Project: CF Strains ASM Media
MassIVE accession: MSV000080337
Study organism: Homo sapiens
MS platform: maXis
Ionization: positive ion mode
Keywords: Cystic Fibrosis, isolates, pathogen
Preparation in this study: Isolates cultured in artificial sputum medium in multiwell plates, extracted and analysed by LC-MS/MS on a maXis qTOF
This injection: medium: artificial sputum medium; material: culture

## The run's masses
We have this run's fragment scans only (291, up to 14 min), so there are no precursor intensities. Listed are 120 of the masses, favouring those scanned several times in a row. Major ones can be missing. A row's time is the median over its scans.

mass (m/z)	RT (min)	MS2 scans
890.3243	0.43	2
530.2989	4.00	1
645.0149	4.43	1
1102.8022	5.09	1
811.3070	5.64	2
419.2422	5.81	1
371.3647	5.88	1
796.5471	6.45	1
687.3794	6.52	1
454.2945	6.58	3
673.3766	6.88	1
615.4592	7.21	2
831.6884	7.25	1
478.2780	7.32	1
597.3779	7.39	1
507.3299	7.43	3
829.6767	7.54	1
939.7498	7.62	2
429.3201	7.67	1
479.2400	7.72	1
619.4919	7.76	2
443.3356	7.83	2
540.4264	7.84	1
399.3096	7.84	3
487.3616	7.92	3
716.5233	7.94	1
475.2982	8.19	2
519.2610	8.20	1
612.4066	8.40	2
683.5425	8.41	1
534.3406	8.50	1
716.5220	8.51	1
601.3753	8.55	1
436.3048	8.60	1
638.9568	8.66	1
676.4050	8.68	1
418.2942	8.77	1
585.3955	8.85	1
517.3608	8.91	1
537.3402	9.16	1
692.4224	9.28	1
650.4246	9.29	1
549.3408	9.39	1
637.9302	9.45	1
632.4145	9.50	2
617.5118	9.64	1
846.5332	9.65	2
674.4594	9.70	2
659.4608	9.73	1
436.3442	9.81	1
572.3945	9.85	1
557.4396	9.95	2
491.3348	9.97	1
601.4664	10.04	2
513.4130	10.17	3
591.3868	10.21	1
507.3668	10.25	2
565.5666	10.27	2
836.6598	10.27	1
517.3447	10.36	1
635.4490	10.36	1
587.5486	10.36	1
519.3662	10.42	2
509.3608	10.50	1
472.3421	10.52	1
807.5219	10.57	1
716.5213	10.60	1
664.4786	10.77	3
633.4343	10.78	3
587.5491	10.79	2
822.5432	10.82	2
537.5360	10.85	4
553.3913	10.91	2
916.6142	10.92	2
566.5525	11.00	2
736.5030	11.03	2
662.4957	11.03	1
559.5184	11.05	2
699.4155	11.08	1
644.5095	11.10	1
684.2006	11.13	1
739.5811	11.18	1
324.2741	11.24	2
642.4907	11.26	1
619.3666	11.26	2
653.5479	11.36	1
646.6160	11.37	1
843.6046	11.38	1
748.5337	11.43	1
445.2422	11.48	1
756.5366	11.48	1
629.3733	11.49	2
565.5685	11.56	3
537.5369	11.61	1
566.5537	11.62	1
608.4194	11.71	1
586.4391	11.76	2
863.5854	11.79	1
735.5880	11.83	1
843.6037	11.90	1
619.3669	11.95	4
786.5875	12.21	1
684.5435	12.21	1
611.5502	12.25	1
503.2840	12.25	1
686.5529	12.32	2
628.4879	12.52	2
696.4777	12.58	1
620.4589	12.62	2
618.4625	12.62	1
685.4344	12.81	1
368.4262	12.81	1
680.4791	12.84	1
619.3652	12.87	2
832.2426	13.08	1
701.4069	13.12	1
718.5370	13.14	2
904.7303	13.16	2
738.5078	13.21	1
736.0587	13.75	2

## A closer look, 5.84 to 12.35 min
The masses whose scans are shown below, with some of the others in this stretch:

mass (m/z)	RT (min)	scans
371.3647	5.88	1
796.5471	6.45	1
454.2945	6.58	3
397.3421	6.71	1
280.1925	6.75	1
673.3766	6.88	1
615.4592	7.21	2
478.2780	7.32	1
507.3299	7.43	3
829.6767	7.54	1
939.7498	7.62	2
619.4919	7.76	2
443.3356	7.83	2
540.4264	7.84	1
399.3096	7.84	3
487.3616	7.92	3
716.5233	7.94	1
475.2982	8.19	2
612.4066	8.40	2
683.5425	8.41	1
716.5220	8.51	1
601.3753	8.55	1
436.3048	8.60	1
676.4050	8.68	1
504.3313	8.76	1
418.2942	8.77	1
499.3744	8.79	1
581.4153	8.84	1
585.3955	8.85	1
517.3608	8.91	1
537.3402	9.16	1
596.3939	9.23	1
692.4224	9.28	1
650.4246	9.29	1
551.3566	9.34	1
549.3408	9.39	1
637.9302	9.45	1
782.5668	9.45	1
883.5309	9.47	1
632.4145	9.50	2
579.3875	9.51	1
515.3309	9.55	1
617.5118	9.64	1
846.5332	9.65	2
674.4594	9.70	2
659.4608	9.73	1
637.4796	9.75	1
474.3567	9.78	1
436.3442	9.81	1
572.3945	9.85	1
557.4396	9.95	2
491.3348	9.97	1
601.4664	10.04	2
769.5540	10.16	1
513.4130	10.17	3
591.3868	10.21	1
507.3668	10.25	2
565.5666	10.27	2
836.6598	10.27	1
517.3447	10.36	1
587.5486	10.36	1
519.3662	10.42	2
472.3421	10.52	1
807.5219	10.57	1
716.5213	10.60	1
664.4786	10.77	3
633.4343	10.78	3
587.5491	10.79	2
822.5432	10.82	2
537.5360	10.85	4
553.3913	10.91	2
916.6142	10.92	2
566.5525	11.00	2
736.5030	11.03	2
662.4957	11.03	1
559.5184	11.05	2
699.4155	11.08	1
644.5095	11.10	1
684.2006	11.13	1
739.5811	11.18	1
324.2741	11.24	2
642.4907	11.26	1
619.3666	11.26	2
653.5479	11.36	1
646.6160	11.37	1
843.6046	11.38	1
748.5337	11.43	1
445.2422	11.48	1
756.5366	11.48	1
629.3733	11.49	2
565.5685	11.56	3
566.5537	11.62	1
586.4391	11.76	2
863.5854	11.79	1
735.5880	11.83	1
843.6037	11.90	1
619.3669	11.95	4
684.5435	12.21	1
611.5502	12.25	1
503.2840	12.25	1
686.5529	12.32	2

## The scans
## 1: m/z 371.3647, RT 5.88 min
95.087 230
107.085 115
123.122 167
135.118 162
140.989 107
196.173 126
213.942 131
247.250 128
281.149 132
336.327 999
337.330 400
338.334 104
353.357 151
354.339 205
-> Ion formula probably C22H47N2O2+.

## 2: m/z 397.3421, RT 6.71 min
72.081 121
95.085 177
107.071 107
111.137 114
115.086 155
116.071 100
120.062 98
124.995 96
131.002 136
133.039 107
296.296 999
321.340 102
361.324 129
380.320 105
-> Formula candidates: C23H45N2O3+, score 0.88. Top candidate: [M+H]+ of C23H44N2O3. If C23H45N2O3+: assigned product ions: 361.324 C23H41N2O+, 296.296 C19H38NO+, 116.071 C5H10NO2+, 115.086 C5H11N2O+, 107.071 C4H11O3+, 95.085 C7H11+, 72.081 C4H10N+. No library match.

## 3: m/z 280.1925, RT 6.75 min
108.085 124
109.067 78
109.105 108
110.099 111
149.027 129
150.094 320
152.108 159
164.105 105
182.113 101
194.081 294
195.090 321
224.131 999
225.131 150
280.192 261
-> Ion formula probably C16H26NO3+. Much of the strong signal is not assigned to this ion.

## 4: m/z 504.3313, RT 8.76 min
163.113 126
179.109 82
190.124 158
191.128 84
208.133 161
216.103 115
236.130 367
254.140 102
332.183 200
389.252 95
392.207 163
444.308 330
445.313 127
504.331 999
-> Ion formula probably C27H47NNaO6+.
Peaks:
504.331: C27H47NNaO6+ precursor
444.308: C25H43NNaO4+ loss of C2H4O2
392.207: C19H31NNaO6+
332.183: C17H27NNaO4+
254.140: C13H20NO4+
216.103: C13H14NO2+
208.133: C12H18NO2+
191.128: C9H19O4+
190.124: C12H16NO+
163.113: C11H15O+

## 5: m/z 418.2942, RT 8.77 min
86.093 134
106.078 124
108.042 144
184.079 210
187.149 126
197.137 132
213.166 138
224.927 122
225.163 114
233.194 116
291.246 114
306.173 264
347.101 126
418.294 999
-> No confident formula. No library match.

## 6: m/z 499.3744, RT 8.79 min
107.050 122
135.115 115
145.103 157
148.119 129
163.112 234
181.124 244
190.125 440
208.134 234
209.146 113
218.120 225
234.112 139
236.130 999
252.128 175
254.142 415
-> By mass alone: 107.050 C7H7O+. No confident formula. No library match.

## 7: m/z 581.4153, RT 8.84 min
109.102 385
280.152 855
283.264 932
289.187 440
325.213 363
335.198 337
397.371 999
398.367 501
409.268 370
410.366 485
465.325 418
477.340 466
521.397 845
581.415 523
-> Mass differences fit C2H4O2 to 521.397. By mass alone: 109.102 C8H13+. No confident formula. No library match.

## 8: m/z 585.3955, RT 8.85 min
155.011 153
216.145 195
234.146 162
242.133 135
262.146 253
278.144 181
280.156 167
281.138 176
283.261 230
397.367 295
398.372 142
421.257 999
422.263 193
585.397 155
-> No confident formula. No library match.

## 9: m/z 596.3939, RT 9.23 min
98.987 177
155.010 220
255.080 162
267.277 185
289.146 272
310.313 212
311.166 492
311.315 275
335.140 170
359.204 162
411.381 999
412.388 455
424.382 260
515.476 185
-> Tentatively the lipid PS O-23:0 (C29H58NO9P, [M+H]+). A better scan would help confirm this.
Peaks:
411.381: C26H51O3+
311.166: C20H23O3+
310.313: C20H40NO+
155.010: C3H8O5P+

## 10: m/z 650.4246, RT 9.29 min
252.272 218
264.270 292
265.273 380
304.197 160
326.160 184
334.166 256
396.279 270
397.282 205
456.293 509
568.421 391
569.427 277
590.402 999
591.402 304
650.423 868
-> Mass differences fit C2H4O2 to 590.402. No confident formula. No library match.

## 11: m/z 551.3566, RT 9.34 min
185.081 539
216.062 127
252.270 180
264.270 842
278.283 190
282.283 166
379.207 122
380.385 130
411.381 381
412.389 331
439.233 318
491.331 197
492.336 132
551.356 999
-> Ion formula probably C29H52NaO8+. A better scan would help confirm this.
Peaks:
551.356: C29H52NaO8+ precursor
491.331: C27H48NaO6+ loss of C2H4O2
439.233: C21H36NaO8+
411.381: C26H51O3+
379.207: C19H32NaO6+
185.081: C9H13O4+

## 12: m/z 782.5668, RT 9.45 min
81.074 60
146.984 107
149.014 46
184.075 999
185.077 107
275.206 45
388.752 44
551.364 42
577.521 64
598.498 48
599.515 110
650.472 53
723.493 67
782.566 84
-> Ion formula probably C42H82NNaO8P+. Likely class: Glycerophospholipids.
Peaks:
782.566: C42H82NNaO8P+ precursor
723.493: C39H73NaO8P+ loss of C3H9N
146.984: C4H4O4P+

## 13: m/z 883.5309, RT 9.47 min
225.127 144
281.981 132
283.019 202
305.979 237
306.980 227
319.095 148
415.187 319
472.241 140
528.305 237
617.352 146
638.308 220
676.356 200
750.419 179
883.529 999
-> Tentatively the lipid PI 36:3 (C45H81O13P, [M+Na]+).
Peaks:
883.529: C45H81NaO13P+ precursor
283.019: C6H13NaO9P+

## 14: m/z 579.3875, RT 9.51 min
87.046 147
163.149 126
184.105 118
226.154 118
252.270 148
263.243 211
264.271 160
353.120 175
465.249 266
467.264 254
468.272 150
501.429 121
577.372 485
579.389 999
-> By mass alone: 163.149 C12H19+. No confident formula. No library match.

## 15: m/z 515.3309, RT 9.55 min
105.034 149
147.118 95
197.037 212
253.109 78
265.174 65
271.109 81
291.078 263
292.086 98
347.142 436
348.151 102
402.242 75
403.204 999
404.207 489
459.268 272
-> C31H48O4P+; most likely C31H47O4P as [M+H]+. No structure assigned.
Possible structures for C31H47O4P [M+H]+ (probability):
CC(=O)CP(=O)(Oc1ccc(C(C)(C)C)cc1C(C)(C)C)Oc1ccc(C(C)(C)C)cc1C(C)(C)C (in silico), p=0.06
CC(C)(C)c1cc2c(c(C(C)(C)C)c1)OP(=O)(O)Oc1c(cc(C(C)(C)C)cc1C(C)(C)C)CCC2, p=0.06
other, p=0.88
Peaks:
459.268: C27H40O4P+ loss of C4H8
403.204: C23H32O4P+
347.142: C19H24O4P+
291.078: C15H16O4P+
271.109: C13H20O4P+
147.118: C11H15+
105.034: C7H5O+

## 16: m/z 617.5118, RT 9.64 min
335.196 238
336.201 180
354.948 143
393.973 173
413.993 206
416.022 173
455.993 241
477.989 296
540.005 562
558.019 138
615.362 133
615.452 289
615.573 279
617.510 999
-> No confident formula. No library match.

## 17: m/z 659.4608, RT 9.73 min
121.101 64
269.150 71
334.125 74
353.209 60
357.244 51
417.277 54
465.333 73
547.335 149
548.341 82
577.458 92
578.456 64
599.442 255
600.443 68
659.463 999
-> C36H64N2NaO7+; most likely C36H64N2O7 as [M+Na]+. No structure assigned. A better scan would help confirm this.
Peaks:
659.463: C36H64N2NaO7+ precursor
547.335: C28H48N2NaO7+
417.277: C24H37N2O4+
357.244: C23H33O3+
121.101: C9H13+

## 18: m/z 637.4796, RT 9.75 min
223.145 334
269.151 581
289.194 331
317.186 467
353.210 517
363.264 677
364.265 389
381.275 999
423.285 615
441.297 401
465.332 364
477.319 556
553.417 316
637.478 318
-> Appears at about the same time as scan 17, and the two masses fit one molecule, C36H64N2O7, as [M+Na]+ there and [M+H]+ here. That would make the ion C36H65N2O7+.
Peaks:
637.478: C36H65N2O7+ precursor
553.417: C31H57N2O6+ loss of C5H8O
477.319: C28H45O6+
465.332: C26H45N2O5+
441.297: C23H41N2O6+
423.285: C23H39N2O5+
381.275: C21H37N2O4+
363.264: C21H35N2O3+
353.210: C18H29N2O5+
317.186: C18H25N2O3+
289.194: C22H25+
269.151: C13H21N2O4+
223.145: C12H19N2O2+

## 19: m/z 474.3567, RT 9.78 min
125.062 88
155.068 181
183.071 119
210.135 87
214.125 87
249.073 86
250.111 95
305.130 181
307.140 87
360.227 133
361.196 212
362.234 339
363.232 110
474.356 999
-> Ion formula probably C29H48NO4+. A better scan would help confirm this.

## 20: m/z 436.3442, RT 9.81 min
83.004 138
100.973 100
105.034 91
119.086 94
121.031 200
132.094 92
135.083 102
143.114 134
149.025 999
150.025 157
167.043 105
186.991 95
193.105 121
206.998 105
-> Ion formula C26H46NO4+; adduct and structure open. A better scan would help confirm this. Much of the strong signal is not assigned to this ion.

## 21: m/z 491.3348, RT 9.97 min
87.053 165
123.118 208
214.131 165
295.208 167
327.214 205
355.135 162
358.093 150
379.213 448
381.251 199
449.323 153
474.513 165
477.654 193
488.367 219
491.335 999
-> Mass differences fit C2H2O to 449.323. By mass alone: 123.118 C9H15+. No confident formula. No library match.

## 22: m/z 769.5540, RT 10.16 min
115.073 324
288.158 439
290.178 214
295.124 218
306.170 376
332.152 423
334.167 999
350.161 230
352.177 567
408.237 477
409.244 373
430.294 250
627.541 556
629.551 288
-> No confident formula. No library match.

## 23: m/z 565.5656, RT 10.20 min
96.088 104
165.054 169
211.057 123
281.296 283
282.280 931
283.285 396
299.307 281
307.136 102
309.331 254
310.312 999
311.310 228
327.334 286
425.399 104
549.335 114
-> Ion formula probably C36H73N2O2+.
Possible structures for C36H72N2O2 [M+H]+ (probability):
N-[2-(hexadecanoylamino)ethyl]octadecanamide, CCCCCCCCCCCCCCCCCC(=O)NCCNC(=O)CCCCCCCCCCCCCCC, p=0.38
N-[4-(hexadecanoylamino)butyl]hexadecanamide, CCCCCCCCCCCCCCCC(=O)NCCCCNC(=O)CCCCCCCCCCCCCCC, p=0.03
other, p=0.59
Peaks:
327.334: C20H43N2O+
310.312: C20H40NO+
299.307: C18H39N2O+
282.280: C18H36NO+
281.296: C18H37N2+

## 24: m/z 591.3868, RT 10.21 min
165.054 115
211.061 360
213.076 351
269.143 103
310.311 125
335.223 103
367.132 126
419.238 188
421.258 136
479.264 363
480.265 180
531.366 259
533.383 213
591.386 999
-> Mass differences fit C2H4O2 to 531.366. No confident formula. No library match.

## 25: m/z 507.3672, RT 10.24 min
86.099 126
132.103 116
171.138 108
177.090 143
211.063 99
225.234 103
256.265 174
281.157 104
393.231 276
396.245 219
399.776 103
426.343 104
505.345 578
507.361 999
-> By mass alone: 132.103 C6H14NO2+. No confident formula. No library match.

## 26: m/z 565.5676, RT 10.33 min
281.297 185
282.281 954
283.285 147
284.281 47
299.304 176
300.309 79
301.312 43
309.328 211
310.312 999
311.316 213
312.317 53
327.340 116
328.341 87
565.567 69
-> Likely N-[2-(hexadecanoylamino)ethyl]octadecanamide, CCCCCCCCCCCCCCCCCC(=O)NCCNC(=O)CCCCCCCCCCCCCCC or a close isomer (C36H72N2O2, [M+H]+).
Peaks:
565.567: C36H73N2O2+ precursor
327.340: C20H43N2O+
310.312: C20H40NO+
309.328: C20H41N2+
301.312: C19H41O2+
299.304: C18H39N2O+
282.281: C18H36NO+
281.297: C18H37N2+

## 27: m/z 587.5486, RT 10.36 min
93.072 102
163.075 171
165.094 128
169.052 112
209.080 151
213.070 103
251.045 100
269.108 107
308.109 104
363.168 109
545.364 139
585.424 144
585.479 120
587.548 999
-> Ion formula C36H72N2NaO2+; adduct and structure open. This ion alone may not settle the call.

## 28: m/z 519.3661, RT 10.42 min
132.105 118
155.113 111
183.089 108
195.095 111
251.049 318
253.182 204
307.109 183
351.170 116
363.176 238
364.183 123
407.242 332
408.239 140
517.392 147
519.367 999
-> No confident formula. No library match.

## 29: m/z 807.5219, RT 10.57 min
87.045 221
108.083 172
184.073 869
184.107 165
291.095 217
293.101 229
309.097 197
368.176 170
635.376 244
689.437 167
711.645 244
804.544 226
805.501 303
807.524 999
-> By mass alone: 87.045 C4H7O2+. No confident formula. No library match.

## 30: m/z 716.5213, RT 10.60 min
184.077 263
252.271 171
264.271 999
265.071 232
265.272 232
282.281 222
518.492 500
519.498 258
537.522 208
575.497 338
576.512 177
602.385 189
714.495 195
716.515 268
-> Ion formula probably C39H75NO8P+. Likely class: Glycerophospholipids.
Peaks:
716.515: C39H75NO8P+ precursor
602.385: C31H57NO8P+
576.512: C33H71NO4P+
537.522: C35H69O3+
518.492: C34H64NO2+
282.281: C18H36NO+
264.271: C18H34N+
184.077: C12H10NO+

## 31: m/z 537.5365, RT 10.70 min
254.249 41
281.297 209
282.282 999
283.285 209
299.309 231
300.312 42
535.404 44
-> Ion formula probably C34H69N2O2+. A better scan would help confirm this.

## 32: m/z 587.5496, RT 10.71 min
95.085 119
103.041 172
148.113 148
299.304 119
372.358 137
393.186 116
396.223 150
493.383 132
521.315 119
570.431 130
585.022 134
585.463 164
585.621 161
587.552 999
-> Ion formula C36H72N2NaO2+; adduct and structure open. This ion alone may not settle the call.

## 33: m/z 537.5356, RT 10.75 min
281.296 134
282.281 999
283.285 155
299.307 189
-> [M+H]+ of C34H68N2O2; a weak lead is N-[2-(hexadecanoylamino)ethyl]hexadecanamide, CCCCCCCCCCCCCCCC(=O)NCCNC(=O)CCCCCCCCCCCCCCC or something close to it. Likely class: Fatty Acyls.
Peaks:
299.307: C18H39N2O+
282.281: C18H36NO+
281.296: C18H37N2+

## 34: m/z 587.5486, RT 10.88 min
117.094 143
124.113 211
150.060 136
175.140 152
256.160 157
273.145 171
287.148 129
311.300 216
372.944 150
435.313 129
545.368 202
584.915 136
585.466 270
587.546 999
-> Ion formula probably C36H72N2NaO2+. This ion alone may not settle the call. Much of the strong signal is not assigned to this ion.

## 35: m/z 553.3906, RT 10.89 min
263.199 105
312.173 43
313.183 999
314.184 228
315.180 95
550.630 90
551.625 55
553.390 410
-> Ion formula probably C30H58NaO5S+.
Possible structures for C30H58O5S [M+Na]+ (probability):
Didodecyl 3,3'-sulphinylbispropionate, CCCCCCCCCCCCOC(=O)CC[S+]([O-])CCC(=O)OCCCCCCCCCCCC, p=0.35
other, p=0.65

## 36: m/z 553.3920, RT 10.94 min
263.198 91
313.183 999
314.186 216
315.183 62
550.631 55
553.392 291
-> Ion formula probably C30H58NaO5S+.
Possible structures for C30H58O5S [M+Na]+ (probability):
Didodecyl 3,3'-sulphinylbispropionate, CCCCCCCCCCCCOC(=O)CC[S+]([O-])CCC(=O)OCCCCCCCCCCCC, p=0.37
other, p=0.63
Peaks:
553.392: C30H58NaO5S+ precursor
263.198: C15H28NaO2+

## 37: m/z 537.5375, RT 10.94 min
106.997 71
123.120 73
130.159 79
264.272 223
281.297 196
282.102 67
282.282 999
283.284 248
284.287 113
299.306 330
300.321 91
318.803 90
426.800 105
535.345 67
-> C34H69N2O2+; most likely C34H68N2O2 as [M+H]+. No structure assigned. A better scan would help confirm this.
Possible structures for C34H68N2O2 [M+H]+ (probability):
N-[2-(hexadecanoylamino)ethyl]hexadecanamide, CCCCCCCCCCCCCCCC(=O)NCCNC(=O)CCCCCCCCCCCCCCC, p=0.27
2-hexyl-N-[2-(2-hexyldecanoylamino)ethyl]decanamide, CCCCCCCCC(CCCCCC)C(=O)NCCNC(=O)C(CCCCCC)CCCCCCCC, p=0.03
other, p=0.70
Peaks:
299.306: C18H39N2O+
282.282: C18H36NO+
281.297: C18H37N2+
130.159: C8H20N+

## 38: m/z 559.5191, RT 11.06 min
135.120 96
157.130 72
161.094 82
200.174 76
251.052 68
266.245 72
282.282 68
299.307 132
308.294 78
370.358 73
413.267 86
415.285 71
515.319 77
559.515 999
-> Ion formula probably C34H68N2NaO2+. This ion alone may not settle the call.

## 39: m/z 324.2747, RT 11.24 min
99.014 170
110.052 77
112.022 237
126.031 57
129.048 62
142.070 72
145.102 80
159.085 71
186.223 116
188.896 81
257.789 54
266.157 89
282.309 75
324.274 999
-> Formula candidates: C20H38NS+, score 0.15. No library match.

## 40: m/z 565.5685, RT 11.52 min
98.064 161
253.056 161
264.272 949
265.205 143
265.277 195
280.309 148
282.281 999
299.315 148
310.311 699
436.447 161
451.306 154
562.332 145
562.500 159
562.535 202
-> Ion formula probably C36H73N2O2+. Much of the strong signal is not assigned to this ion.

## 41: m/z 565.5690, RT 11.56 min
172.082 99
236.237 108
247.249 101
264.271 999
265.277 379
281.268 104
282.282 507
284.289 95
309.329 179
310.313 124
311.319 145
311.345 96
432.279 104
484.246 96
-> Ion formula probably C36H73N2O2+. A better scan would help confirm this. Much of the strong signal is not assigned to this ion.

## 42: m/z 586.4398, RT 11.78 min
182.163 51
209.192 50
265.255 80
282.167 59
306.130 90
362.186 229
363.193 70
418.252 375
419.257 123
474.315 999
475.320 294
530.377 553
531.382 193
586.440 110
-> C36H61NO3P+; most likely C36H60NO3P as [M+H]+. No structure assigned. Likely class: Benzene and substituted derivatives.
Possible structures for C36H60NO3P [M+H]+ (probability):
CCCCN(CCCC)P(=O)(Oc1ccc(C(C)(C)C)cc1C(C)(C)C)Oc1ccc(C(C)(C)C)cc1C(C)(C)C (in silico), p=0.11
CC(C)(C)c1cc(C(C)(C)C)c(OP(N)(=O)Oc2c(C(C)(C)C)cc(C(C)(C)C)cc2C(C)(C)C)c(C(C)(C)C)c1 (in silico), p=0.03
other, p=0.86
Peaks:
586.440: C36H61NO3P+ precursor
530.377: C32H53NO3P+ loss of C4H8
474.315: C28H45NO3P+
418.252: C24H37NO3P+
362.186: C20H29NO3P+

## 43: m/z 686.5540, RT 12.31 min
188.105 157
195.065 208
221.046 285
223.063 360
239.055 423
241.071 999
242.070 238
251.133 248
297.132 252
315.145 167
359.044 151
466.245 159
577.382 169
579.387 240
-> Ion formula probably C39H76NO8+. A better scan would help confirm this.
Peaks:
315.145: C15H23O7+
297.132: C15H21O6+
241.071: C11H13O6+
239.055: C11H11O6+
221.046: C11H9O5+
195.065: C10H11O4+

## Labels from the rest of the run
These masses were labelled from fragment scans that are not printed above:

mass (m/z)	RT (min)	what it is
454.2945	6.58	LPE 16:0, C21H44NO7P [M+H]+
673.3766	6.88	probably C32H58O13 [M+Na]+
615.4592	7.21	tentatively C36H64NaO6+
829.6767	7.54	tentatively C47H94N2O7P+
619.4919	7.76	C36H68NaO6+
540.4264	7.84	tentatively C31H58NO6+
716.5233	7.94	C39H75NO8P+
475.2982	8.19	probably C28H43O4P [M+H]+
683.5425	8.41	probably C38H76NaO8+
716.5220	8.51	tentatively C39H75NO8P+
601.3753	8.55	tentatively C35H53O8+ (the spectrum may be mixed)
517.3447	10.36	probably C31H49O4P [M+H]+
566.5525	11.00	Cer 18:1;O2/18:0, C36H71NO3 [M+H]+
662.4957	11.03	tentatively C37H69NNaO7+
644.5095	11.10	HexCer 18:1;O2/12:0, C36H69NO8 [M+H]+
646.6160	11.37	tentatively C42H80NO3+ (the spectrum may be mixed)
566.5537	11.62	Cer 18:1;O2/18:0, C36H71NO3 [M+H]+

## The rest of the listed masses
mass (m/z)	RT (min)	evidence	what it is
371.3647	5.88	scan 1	tentatively C22H47N2O2+
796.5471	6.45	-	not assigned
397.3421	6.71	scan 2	not assigned
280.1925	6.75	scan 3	tentatively C16H26NO3+ (the spectrum may be mixed)
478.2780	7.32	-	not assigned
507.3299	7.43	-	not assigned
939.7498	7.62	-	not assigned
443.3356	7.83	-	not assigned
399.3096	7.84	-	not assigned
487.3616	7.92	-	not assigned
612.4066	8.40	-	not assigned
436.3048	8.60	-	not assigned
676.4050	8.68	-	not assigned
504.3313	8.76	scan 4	tentatively C27H47NNaO6+
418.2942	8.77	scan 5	not assigned
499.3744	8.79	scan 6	not assigned
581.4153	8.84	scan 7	not assigned
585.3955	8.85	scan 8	not assigned
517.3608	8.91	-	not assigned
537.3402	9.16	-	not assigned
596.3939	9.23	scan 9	tentatively PS O-23:0, C29H58NO9P [M+H]+
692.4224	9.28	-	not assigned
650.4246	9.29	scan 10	not assigned
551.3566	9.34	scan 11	tentatively C29H52NaO8+
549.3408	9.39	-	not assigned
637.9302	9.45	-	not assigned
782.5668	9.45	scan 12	tentatively C42H82NNaO8P+
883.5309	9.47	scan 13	tentatively PI 36:3, C45H81O13P [M+Na]+
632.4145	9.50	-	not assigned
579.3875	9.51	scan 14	not assigned
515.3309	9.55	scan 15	probably C31H47O4P [M+H]+
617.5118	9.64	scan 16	not assigned
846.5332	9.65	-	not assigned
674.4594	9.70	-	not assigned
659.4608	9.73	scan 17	probably C36H64N2O7 [M+Na]+
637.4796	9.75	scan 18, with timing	probably [M+H]+ of the molecule that gives 659.4608 (C36H64N2O7)
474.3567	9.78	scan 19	tentatively C29H48NO4+
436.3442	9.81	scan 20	probably C26H46NO4+ (the spectrum may be mixed)
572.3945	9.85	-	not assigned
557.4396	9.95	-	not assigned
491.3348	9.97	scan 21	not assigned
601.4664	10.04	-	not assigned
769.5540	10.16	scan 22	not assigned
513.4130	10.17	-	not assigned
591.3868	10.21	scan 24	not assigned
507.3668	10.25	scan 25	not assigned
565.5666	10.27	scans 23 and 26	likely N-[2-(hexadecanoylamino)ethyl]octadecanamide or an isomer, C36H72N2O2 [M+H]+, usually a lab contaminant
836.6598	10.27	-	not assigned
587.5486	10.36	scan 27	probably C36H72N2NaO2+
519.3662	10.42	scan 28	not assigned
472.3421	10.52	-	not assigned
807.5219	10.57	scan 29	not assigned
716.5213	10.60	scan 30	tentatively C39H75NO8P+
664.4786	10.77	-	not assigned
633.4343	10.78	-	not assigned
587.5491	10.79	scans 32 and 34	probably C36H72N2NaO2+
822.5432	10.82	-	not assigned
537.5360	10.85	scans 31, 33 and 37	tentatively N-[2-(hexadecanoylamino)ethyl]hexadecanamide or an isomer, C34H68N2O2 [M+H]+, usually a lab contaminant
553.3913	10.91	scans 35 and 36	tentatively C30H58NaO5S+
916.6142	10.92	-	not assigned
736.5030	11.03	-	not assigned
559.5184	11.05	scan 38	tentatively C34H68N2NaO2+
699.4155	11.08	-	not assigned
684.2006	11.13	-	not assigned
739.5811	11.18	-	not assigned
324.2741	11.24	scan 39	not assigned
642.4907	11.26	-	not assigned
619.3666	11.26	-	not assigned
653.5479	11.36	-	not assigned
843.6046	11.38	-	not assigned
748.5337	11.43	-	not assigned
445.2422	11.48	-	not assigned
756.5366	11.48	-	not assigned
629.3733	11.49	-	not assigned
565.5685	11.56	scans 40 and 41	tentatively C36H73N2O2+ (the spectrum may be mixed)
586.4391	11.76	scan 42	probably C36H60NO3P [M+H]+
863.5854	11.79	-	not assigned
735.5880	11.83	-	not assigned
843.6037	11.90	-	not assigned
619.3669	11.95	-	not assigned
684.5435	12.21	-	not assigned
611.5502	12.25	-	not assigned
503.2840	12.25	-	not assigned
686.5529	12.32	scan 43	tentatively C39H76NO8+

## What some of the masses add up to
- At 9.73 min, 2 masses probably come from one molecule, C36H64N2O7: 659.4608 [M+Na]+ and 637.4796 [M+H]+.